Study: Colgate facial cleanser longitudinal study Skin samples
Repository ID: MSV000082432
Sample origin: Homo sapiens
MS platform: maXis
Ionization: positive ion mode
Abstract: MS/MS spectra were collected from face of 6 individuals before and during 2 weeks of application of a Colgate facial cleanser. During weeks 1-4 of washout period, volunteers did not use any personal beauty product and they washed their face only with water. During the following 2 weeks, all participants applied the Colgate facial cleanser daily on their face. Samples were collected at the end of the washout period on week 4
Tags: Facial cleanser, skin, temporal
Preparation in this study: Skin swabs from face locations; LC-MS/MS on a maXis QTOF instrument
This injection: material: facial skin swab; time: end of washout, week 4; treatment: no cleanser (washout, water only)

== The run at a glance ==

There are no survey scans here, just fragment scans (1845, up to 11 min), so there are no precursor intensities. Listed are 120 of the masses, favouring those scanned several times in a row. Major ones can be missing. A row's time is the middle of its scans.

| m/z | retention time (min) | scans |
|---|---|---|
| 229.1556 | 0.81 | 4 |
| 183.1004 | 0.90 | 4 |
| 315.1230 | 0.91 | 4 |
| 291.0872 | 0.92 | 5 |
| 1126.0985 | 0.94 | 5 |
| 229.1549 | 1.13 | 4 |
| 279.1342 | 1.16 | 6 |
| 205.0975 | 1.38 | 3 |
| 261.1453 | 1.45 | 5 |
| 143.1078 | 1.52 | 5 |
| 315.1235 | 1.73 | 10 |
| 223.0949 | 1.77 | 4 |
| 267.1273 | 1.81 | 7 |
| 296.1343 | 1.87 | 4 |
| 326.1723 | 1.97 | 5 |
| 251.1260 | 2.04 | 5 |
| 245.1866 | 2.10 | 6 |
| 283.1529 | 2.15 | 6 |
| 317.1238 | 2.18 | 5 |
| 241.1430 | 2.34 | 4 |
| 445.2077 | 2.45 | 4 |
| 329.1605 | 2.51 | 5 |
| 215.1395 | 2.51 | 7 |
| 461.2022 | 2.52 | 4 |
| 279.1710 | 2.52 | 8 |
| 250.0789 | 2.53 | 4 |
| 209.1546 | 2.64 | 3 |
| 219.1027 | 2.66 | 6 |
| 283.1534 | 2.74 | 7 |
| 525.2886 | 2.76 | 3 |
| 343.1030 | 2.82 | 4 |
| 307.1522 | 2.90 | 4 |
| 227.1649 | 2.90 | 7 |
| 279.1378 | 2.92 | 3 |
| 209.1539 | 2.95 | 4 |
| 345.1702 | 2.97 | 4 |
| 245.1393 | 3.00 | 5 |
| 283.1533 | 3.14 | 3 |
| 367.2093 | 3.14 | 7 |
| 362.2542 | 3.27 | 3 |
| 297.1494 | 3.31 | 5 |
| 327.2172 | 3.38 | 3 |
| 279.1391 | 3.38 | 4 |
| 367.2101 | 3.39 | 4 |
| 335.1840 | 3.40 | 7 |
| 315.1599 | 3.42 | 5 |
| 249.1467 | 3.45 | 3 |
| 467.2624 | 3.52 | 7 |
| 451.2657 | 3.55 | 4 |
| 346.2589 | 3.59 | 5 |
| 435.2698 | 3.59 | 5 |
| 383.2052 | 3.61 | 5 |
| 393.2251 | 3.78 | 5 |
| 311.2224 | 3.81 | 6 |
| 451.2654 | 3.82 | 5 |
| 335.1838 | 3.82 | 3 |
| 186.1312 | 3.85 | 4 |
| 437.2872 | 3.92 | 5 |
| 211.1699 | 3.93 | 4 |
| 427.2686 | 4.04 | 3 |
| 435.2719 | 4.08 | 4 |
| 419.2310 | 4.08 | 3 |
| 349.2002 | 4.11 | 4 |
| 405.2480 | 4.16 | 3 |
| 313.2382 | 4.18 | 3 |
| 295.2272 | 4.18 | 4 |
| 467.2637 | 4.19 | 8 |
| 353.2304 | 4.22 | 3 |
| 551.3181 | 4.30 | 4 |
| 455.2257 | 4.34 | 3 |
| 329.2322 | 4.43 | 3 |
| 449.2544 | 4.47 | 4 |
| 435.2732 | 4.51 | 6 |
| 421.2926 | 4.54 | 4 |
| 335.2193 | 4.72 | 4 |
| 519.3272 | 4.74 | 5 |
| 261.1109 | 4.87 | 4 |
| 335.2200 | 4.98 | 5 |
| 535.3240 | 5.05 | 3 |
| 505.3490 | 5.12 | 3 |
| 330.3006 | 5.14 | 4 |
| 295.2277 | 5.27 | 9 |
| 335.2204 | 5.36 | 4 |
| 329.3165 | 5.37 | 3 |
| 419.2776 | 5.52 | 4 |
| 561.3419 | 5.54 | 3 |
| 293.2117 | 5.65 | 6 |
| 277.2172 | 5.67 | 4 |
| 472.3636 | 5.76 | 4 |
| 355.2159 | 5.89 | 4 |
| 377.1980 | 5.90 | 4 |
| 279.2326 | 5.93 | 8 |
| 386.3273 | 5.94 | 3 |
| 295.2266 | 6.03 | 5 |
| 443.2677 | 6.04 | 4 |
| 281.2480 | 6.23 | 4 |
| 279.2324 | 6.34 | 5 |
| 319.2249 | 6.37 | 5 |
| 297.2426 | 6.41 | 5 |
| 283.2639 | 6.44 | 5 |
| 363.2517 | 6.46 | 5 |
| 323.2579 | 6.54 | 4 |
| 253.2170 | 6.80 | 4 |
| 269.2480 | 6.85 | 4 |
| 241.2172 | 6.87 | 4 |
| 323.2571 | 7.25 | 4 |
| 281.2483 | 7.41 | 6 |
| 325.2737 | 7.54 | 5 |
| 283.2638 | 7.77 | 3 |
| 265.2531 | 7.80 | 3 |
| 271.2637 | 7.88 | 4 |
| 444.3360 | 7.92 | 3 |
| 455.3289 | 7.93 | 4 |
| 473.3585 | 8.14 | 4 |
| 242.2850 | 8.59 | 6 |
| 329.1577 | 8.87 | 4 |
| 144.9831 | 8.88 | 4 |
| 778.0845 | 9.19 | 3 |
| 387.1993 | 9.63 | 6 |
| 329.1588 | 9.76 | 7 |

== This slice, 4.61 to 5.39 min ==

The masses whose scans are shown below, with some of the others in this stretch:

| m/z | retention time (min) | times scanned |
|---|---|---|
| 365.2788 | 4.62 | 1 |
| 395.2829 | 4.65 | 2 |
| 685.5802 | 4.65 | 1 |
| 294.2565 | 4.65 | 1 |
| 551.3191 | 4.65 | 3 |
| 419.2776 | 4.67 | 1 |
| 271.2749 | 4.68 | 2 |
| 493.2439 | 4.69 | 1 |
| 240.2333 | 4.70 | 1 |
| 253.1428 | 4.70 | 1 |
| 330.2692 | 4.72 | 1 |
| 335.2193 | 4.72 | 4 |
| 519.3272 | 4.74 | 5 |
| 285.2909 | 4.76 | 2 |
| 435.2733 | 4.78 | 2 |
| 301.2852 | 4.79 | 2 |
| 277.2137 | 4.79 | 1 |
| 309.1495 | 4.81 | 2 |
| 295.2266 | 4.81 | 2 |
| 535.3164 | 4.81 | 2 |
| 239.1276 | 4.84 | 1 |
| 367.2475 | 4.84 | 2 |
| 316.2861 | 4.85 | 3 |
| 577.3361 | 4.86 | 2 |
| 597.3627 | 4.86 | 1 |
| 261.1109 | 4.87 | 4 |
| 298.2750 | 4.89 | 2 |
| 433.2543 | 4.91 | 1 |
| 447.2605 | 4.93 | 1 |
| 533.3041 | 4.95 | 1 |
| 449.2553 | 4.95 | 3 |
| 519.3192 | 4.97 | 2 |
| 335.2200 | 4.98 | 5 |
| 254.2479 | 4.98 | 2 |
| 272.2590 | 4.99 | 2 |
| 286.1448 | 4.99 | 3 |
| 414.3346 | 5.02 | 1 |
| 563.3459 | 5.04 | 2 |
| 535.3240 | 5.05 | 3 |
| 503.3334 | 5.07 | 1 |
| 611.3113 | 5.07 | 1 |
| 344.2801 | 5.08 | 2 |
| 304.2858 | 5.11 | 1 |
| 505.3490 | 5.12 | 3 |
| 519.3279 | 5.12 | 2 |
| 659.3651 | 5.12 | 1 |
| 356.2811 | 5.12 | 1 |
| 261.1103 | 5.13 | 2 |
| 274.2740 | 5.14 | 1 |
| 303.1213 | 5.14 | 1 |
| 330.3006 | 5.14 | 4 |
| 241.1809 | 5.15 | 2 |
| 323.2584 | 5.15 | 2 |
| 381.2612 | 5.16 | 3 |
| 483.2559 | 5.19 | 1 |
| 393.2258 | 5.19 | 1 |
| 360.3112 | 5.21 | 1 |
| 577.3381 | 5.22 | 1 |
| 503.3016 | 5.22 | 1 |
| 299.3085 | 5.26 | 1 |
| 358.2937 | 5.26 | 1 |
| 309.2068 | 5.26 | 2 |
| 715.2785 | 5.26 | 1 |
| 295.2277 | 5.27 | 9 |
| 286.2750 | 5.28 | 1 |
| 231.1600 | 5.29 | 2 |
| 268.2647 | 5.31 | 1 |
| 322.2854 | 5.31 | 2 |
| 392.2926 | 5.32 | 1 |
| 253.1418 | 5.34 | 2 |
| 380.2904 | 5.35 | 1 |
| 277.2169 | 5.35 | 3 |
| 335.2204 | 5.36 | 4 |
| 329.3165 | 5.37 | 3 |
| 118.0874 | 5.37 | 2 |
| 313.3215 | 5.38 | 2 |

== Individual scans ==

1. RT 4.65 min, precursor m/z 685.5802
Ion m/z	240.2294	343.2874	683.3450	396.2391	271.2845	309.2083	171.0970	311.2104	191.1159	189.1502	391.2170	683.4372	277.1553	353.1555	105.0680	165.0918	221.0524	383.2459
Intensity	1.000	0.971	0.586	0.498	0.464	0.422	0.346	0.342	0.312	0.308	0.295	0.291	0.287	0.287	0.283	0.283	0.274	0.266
Composition C38H77N4O6+; not identified further. This scan alone may not settle the call.
Peaks:
  m/z 165.0918 C10H13O2+
  m/z 221.0524 C5H9N4O6+
  m/z 271.2845 C15H35N4+
  m/z 277.1553 C15H21N2O3+
  m/z 311.2104 C20H27N2O+
  m/z 343.2874 C21H35N4+

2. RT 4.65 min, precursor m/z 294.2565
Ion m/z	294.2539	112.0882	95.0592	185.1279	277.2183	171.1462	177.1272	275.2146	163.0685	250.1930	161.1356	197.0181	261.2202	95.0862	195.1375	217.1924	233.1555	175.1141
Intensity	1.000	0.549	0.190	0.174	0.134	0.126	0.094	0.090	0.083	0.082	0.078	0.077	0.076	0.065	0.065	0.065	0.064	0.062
Low-mass fragments fit 95.0862 C7H11+.

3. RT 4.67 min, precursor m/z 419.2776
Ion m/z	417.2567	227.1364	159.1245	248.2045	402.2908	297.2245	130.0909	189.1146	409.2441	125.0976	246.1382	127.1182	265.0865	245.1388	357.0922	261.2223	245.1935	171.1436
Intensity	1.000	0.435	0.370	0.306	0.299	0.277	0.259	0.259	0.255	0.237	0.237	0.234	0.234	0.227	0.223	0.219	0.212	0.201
Tentative composition C25H39O5+. This scan alone may not settle the call. Some main peaks are unassigned, so the spectrum may be mixed.

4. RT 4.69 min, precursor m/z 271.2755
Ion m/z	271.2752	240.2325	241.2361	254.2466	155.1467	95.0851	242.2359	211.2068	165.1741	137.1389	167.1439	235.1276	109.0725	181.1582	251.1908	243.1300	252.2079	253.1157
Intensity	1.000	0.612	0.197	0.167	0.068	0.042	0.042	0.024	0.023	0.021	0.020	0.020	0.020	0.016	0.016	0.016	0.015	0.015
Tentatively putrescine-C12:0, CCCCCCCCCCCC(=O)NCCCCN or a related isomer (C16H34N2O, [M+H]+). This scan alone may not settle the call.
Peaks:
  m/z 95.0851 C7H11+
  m/z 240.2325 C15H30NO+ loss of CH5N
  m/z 254.2466 C16H32NO+ loss of NH3
  m/z 271.2752 C16H35N2O+ precursor

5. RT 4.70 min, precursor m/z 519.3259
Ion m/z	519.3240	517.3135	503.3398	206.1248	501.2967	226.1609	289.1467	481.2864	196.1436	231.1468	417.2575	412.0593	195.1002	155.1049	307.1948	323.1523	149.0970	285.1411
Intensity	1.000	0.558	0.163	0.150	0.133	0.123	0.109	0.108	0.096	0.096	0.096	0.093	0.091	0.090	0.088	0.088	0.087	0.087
Tentative composition C28H48NaO7+. This scan alone may not settle the call.

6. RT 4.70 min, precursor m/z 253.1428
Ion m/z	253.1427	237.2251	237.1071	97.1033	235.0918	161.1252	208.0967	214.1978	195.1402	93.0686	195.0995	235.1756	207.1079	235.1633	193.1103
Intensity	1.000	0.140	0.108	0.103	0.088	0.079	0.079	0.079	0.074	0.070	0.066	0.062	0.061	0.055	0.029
Tentative composition C12H22NaO4+. This scan alone may not settle the call.

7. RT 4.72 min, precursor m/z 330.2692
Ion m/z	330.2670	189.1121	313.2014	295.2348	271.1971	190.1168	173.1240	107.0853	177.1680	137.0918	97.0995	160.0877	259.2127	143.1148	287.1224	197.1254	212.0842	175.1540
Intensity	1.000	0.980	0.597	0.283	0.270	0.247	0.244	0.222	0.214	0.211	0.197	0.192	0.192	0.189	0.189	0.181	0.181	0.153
Mass differences fit C3H9N to 271.1971. Low-mass fragments fit 107.0853 C8H11+.

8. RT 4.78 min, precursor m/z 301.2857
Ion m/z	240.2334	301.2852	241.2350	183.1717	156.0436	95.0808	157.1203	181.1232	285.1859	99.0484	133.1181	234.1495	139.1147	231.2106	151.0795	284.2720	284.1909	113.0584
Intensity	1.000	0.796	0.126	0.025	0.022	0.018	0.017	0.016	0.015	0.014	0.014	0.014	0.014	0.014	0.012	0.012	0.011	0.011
Ion C17H37N2O2+, likely [M+H]+ of C17H36N2O2; structure open. This scan alone may not settle the call.
Peaks:
  m/z 240.2334 C15H30NO+ loss of C2H7NO
  m/z 301.2852 C17H37N2O2+ precursor
Structure candidates for C17H36N2O2 [M+H]+, most likely first:
  lauramidopropyl dimethylamine oxide, CCCCCCCCCCCC(=O)NCCC[N+](C)(C)[O-]: 0.45
  something else: 0.55

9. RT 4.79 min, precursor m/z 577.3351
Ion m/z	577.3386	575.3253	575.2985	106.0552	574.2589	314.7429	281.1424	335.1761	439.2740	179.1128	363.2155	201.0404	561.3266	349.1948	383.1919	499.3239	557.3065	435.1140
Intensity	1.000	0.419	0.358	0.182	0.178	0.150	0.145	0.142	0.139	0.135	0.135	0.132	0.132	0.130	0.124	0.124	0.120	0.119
No confident match or formula.

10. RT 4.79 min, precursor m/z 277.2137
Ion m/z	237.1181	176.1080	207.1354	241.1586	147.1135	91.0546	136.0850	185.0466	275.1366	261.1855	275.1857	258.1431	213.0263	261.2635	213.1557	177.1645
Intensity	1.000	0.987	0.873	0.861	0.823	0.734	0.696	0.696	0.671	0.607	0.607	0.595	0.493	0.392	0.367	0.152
Tentative composition C18H29O2+. This scan alone may not settle the call.

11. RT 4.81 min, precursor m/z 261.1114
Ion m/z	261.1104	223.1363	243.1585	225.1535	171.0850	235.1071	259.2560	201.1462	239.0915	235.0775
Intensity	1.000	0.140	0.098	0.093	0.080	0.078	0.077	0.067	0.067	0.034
Tentative composition C15H17O4+. This scan alone may not settle the call.

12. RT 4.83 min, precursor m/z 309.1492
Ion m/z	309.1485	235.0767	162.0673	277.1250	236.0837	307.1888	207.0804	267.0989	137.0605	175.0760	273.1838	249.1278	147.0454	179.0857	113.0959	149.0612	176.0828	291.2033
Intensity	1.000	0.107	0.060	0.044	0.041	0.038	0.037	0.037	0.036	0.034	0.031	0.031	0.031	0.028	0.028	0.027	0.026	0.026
Tentative composition C20H21O3+. This scan alone may not settle the call.
Peaks:
  m/z 113.0959 C7H13O+ loss of C13H8O2
  m/z 137.0605 C8H9O2+ loss of C12H12O
  m/z 175.0760 C11H11O2+ loss of C9H10O
  m/z 179.0857 C14H11+ loss of C6H10O3
  m/z 207.0804 C15H11O+ loss of C5H10O2
  m/z 235.0767 C16H11O2+ loss of C4H10O
  m/z 249.1278 C18H17O+ loss of C2H4O2
  m/z 267.0989 C17H15O3+ loss of C3H6
  m/z 309.1485 C20H21O3+ precursor

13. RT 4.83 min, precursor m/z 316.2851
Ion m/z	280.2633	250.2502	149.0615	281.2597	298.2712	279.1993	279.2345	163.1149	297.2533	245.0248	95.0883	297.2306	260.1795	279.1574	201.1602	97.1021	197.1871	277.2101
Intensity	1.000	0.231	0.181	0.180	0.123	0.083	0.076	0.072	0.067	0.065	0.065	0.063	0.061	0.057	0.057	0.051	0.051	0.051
Composition C18H38NO3+; not identified further.
Peaks:
  m/z 97.1021 C7H13+
  m/z 280.2633 C18H34NO+ loss of 2 H2O
  m/z 298.2712 C18H36NO2+ loss of H2O
Structure candidates, most likely first:
  FA 18:1+1O, CCCCCCCCC1OC1CCCCCCCC(=O)O as [M+NH4]+: 0.25
  Prosopine, CC(O)CCCCCCCCCCC1CCC(O)C(CO)N1 as [M+H]+: 0.08
  something else: 0.67

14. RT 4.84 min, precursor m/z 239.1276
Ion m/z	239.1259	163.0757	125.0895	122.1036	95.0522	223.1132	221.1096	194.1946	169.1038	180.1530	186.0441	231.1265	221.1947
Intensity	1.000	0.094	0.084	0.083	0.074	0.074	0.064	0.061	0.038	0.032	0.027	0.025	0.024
Tentative composition C13H19O4+. This scan alone may not settle the call.

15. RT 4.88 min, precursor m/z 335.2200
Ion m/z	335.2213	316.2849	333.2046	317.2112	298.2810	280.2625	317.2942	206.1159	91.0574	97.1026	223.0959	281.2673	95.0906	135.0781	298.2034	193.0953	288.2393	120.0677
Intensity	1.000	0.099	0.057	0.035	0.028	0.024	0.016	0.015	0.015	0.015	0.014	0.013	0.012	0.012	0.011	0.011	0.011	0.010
Tentative composition C20H31O4+. This scan alone may not settle the call.

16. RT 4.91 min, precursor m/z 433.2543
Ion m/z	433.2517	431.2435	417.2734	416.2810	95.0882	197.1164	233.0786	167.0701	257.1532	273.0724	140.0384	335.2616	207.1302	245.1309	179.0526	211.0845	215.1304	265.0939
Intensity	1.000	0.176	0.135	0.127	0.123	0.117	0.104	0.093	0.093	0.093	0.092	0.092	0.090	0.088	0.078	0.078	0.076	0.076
Tentative composition C23H38NaO6+. Another ion of the same compound would help confirm this.

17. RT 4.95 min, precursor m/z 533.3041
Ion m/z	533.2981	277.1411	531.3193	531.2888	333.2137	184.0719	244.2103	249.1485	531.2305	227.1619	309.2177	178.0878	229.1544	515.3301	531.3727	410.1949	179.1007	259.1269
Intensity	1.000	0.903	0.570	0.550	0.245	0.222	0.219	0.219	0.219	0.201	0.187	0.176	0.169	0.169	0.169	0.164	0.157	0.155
Unknown.

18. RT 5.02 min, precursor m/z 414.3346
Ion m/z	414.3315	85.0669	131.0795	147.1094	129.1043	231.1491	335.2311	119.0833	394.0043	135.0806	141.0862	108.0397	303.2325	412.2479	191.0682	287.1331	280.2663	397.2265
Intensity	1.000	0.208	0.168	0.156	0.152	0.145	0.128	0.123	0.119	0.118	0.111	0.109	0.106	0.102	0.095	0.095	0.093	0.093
No confident match or formula.

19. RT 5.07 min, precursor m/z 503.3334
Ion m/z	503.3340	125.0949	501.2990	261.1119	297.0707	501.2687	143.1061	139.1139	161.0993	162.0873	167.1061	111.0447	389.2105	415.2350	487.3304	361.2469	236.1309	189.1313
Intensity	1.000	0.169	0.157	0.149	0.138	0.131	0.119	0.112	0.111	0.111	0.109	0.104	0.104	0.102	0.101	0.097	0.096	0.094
Tentative composition C28H48NaO6+. This scan alone may not settle the call.

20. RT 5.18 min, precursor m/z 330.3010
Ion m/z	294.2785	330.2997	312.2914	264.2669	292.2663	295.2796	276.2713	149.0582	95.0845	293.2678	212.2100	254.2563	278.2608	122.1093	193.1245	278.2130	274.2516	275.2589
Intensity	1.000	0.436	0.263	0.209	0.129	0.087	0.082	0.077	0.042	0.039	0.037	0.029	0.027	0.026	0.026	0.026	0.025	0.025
Ion C19H40NO3+, likely [M+H]+ of C19H39NO3; structure open.
Peaks:
  m/z 95.0845 C7H11+
  m/z 264.2669 C18H34N+
  m/z 294.2785 C19H36NO+ loss of 2 H2O
  m/z 312.2914 C19H38NO2+ loss of H2O
  m/z 330.2997 C19H40NO3+ precursor

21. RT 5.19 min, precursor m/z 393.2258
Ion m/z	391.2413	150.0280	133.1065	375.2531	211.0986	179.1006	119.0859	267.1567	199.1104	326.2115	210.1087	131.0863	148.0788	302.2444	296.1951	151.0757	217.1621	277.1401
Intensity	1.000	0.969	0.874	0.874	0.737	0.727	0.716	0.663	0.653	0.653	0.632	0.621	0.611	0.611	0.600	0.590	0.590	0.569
Low-mass fragments fit 131.0863 C10H11+, 119.0859 C9H11+.

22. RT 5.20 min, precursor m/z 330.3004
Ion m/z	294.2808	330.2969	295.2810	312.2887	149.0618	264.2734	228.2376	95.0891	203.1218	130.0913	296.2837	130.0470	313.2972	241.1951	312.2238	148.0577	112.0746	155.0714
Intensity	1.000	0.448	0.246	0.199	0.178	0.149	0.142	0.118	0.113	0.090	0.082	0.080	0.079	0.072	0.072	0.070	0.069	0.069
Composition C19H40NO3+; not identified further.
Peaks:
  m/z 112.0746 C6H10NO+
  m/z 294.2808 C19H36NO+ loss of 2 H2O
  m/z 312.2887 C19H38NO2+ loss of H2O
  m/z 330.2969 C19H40NO3+ precursor

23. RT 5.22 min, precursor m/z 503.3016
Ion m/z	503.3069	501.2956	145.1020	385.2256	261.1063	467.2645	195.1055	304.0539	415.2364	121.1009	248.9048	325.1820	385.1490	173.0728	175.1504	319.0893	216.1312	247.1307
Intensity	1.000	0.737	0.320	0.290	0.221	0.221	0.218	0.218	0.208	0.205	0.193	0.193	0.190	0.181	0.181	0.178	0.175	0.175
Low-mass fragments fit 145.1020 C11H13+, 121.1009 C9H13+.

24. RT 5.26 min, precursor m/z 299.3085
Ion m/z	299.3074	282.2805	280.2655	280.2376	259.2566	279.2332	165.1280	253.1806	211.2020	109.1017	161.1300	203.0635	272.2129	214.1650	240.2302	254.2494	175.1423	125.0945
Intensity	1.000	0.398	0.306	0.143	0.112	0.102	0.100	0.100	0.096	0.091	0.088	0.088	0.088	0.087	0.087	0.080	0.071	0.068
Mass differences fit NH3 to 282.2805, C2H7N to 254.2494.

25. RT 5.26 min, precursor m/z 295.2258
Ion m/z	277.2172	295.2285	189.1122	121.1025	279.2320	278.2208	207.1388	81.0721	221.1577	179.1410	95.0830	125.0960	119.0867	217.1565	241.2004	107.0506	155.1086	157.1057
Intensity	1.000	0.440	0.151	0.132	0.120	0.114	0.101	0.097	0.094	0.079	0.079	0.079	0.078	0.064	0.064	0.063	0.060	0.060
Composition C18H31O3+; not identified further. This scan alone may not settle the call.
Peaks:
  m/z 125.0960 C8H13O+ loss of C10H18O2
  m/z 207.1388 C13H19O2+ loss of C5H12O
  m/z 277.2172 C18H29O2+ loss of H2O
  m/z 295.2285 C18H31O3+ precursor

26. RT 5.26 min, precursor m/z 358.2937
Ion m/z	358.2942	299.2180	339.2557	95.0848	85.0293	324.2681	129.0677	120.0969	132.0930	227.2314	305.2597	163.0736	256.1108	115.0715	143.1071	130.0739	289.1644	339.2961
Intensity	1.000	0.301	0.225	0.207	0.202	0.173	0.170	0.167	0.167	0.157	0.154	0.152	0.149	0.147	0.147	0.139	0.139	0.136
Tentative composition C20H40NO4+. This scan alone may not settle the call. Some main peaks are unassigned, so the spectrum may be mixed.

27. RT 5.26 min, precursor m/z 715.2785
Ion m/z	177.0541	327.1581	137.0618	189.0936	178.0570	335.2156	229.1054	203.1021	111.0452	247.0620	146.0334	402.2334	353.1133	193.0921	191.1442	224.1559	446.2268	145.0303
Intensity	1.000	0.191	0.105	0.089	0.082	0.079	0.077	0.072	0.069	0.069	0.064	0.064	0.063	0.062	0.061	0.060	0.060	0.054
Tentatively COc1cc(C=CC(=O)OCC(Cc2ccc(O)c(OC)c2)C(COC(=O)C=Cc2ccc(O)c(OC)c2)Cc2ccc(O)c(OC)c2)ccc1O (C40H42O12, [M+H]+). Class: Dibenzylbutane lignans. This scan alone may not settle the call.
Peaks:
  m/z 177.0541 C10H9O3+
  m/z 191.1442 C13H19O+
  m/z 229.1054 C11H17O5+
  m/z 327.1581 C20H23O4+
Structure candidates for C40H42O12 [M+H]+, most likely first:
  COc1cc(C=CC(=O)OCC(Cc2ccc(O)c(OC)c2)C(COC(=O)C=Cc2ccc(O)c(OC)c2)Cc2ccc(O)c(OC)c2)ccc1O: 0.64
  COc1ccc(C=CC(=O)OCC(Cc2ccc(O)c(OC)c2)C(COC(=O)C=Cc2ccc(O)c(OC)c2)Cc2ccc(O)c(OC)c2)cc1O: 0.04
  something else: 0.32

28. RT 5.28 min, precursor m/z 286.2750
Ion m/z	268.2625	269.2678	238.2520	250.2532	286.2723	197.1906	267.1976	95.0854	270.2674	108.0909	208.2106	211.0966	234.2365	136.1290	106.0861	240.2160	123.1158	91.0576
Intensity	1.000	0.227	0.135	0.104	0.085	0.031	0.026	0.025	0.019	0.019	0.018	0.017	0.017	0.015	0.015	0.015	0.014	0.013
Tentatively 1-aminoheptadec-3-ene-1,2-diol, CCCCCCCCCCCCCC=CC(O)C(N)O or a related isomer (C17H35NO2, [M+H]+).
Peaks:
  m/z 238.2520 C16H32N+ loss of CH4O2
  m/z 250.2532 C17H32N+ loss of 2 H2O
  m/z 268.2625 C17H34NO+ loss of H2O
  m/z 286.2723 C17H36NO2+ precursor

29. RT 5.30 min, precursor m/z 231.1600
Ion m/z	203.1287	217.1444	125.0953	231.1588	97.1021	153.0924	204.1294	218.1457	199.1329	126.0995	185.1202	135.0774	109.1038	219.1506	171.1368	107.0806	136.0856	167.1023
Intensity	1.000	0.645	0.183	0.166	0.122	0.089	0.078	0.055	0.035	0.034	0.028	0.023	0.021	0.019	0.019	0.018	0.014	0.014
Tentatively 9-O-ethyl 1-O-methyl nonanedioate, CCOC(=O)CCCCCCCC(=O)OC (C12H22O4, [M+H]+). Class: Fatty Acyls.
Peaks:
  m/z 97.1021 C7H13+ loss of C5H10O4
  m/z 125.0953 C8H13O+ loss of C4H10O3
  m/z 203.1287 C10H19O4+ loss of C2H4
  m/z 217.1444 C11H21O4+ loss of CH2
  m/z 231.1588 C12H23O4+ precursor
Structure candidates for C12H22O4 [M+H]+, most likely first:
  9-O-ethyl 1-O-methyl nonanedioate, CCOC(=O)CCCCCCCC(=O)OC: 0.64
  something else: 0.36

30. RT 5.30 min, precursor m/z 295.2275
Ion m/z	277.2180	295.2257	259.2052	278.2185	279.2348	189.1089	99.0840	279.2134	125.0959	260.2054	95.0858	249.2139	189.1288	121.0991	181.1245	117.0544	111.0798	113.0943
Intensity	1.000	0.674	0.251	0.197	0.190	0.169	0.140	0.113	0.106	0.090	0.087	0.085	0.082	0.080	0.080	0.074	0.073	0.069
Composition C18H31O3+; not identified further.
Peaks:
  m/z 95.0858 C7H11+
  m/z 111.0798 C7H11O+ loss of C11H20O2
  m/z 117.0544 C5H9O3+ loss of C13H22
  m/z 125.0959 C8H13O+ loss of C10H18O2
  m/z 259.2052 C18H27O+ loss of 2 H2O
  m/z 277.2180 C18H29O2+ loss of H2O
  m/z 295.2257 C18H31O3+ precursor

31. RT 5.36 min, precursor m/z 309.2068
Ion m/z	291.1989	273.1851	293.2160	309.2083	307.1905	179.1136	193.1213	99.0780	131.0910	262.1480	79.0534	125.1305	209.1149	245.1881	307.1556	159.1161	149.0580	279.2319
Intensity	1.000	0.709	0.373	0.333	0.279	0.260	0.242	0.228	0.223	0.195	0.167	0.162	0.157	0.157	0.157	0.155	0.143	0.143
Tentative composition C18H29O4+.

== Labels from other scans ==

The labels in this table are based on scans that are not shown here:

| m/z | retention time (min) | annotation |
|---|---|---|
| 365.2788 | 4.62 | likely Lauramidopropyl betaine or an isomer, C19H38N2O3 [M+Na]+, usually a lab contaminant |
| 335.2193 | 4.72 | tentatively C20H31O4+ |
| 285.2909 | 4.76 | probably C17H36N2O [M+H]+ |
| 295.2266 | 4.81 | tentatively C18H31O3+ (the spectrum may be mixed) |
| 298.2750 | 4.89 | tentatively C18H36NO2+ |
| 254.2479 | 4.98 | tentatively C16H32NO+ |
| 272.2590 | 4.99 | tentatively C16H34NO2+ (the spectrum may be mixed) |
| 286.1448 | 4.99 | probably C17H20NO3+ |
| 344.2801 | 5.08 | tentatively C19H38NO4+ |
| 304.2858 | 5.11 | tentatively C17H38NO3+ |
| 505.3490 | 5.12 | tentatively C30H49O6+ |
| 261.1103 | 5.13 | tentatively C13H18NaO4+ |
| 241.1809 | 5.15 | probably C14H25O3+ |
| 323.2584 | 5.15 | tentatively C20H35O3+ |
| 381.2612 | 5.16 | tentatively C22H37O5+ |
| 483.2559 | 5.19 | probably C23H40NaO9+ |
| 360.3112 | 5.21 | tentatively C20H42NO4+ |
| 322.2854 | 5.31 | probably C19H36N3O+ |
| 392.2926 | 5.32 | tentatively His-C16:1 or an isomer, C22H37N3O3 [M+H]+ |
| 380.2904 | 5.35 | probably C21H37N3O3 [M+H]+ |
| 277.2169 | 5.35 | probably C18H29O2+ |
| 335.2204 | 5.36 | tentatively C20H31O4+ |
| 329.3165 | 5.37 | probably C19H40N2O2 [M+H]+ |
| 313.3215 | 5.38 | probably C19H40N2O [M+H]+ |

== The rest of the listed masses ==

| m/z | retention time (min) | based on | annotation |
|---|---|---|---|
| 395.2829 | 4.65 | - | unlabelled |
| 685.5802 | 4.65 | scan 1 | probably C38H77N4O6+ |
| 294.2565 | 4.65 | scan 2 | unlabelled |
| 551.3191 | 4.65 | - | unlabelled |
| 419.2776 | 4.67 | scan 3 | tentatively C25H39O5+ (the spectrum may be mixed) |
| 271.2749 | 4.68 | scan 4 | tentatively putrescine-C12:0 or an isomer, C16H34N2O [M+H]+ |
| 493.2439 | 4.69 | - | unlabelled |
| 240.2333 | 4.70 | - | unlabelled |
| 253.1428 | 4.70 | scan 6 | tentatively C12H22NaO4+ |
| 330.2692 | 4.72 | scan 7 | unlabelled |
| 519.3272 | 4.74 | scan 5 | tentatively C28H48NaO7+ |
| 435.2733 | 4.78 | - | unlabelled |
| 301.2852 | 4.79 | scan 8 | probably C17H36N2O2 [M+H]+ |
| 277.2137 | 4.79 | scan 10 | tentatively C18H29O2+ |
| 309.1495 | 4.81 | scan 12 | tentatively C20H21O3+ |
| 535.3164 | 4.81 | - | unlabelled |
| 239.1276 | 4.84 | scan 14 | tentatively C13H19O4+ |
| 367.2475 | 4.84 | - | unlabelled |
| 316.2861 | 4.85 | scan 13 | C18H38NO3+ |
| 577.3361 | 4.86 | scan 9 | unlabelled |
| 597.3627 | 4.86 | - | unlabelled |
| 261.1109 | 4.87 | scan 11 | tentatively C15H17O4+ |
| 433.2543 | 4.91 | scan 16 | tentatively C23H38NaO6+ |
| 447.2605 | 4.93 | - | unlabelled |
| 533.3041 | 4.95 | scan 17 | unlabelled |
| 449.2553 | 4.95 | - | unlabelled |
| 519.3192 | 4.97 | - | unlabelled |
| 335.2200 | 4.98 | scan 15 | tentatively C20H31O4+ |
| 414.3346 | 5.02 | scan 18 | unlabelled |
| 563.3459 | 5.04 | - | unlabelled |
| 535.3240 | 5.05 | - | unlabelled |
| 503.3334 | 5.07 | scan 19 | tentatively C28H48NaO6+ |
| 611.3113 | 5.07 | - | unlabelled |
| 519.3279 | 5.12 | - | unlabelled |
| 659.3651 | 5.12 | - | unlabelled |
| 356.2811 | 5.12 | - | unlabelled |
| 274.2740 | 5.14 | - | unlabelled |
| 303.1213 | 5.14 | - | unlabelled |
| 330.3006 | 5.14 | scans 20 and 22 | probably C19H39NO3 [M+H]+ |
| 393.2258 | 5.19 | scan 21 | unlabelled |
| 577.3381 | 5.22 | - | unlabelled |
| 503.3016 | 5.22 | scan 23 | unlabelled |
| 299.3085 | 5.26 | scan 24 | unlabelled |
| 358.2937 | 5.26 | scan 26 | tentatively C20H40NO4+ (the spectrum may be mixed) |
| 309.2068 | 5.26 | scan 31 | tentatively C18H29O4+ |
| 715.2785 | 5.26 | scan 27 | tentatively COc1cc(C=CC(=O)OCC(Cc2ccc(O)c(OC)c2)C(COC(=O)C=Cc2ccc(O)c(OC)c2)Cc2ccc(O)c(OC)c2)ccc1O, C40H42O12 [M+H]+ |
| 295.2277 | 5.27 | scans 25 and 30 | probably C18H31O3+ |
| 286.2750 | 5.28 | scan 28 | tentatively 1-aminoheptadec-3-ene-1,2-diol or an isomer, C17H35NO2 [M+H]+ |
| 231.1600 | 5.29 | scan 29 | tentatively 9-O-ethyl 1-O-methyl nonanedioate, C12H22O4 [M+H]+ |
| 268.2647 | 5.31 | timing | probably [M+H-H2O]+ of the molecule that gives 286.2750 (tentatively 1-aminoheptadec-3-ene-1,2-diol or an isomer) |
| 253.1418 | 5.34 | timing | probably [M+Na]+ of the molecule that gives 231.1600 (tentatively 9-O-ethyl 1-O-methyl nonanedioate) |
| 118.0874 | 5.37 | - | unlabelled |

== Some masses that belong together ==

- At 5.28 min, 2 masses probably come from one molecule, tentatively 1-aminoheptadec-3-ene-1,2-diol or an isomer (C17H35NO2): 286.2750 [M+H]+ and 268.2647 [M+H-H2O]+.
- At 5.29 min, 2 masses probably come from one molecule, tentatively 9-O-ethyl 1-O-methyl nonanedioate (C12H22O4): 231.1600 [M+H]+ and 253.1418 [M+Na]+.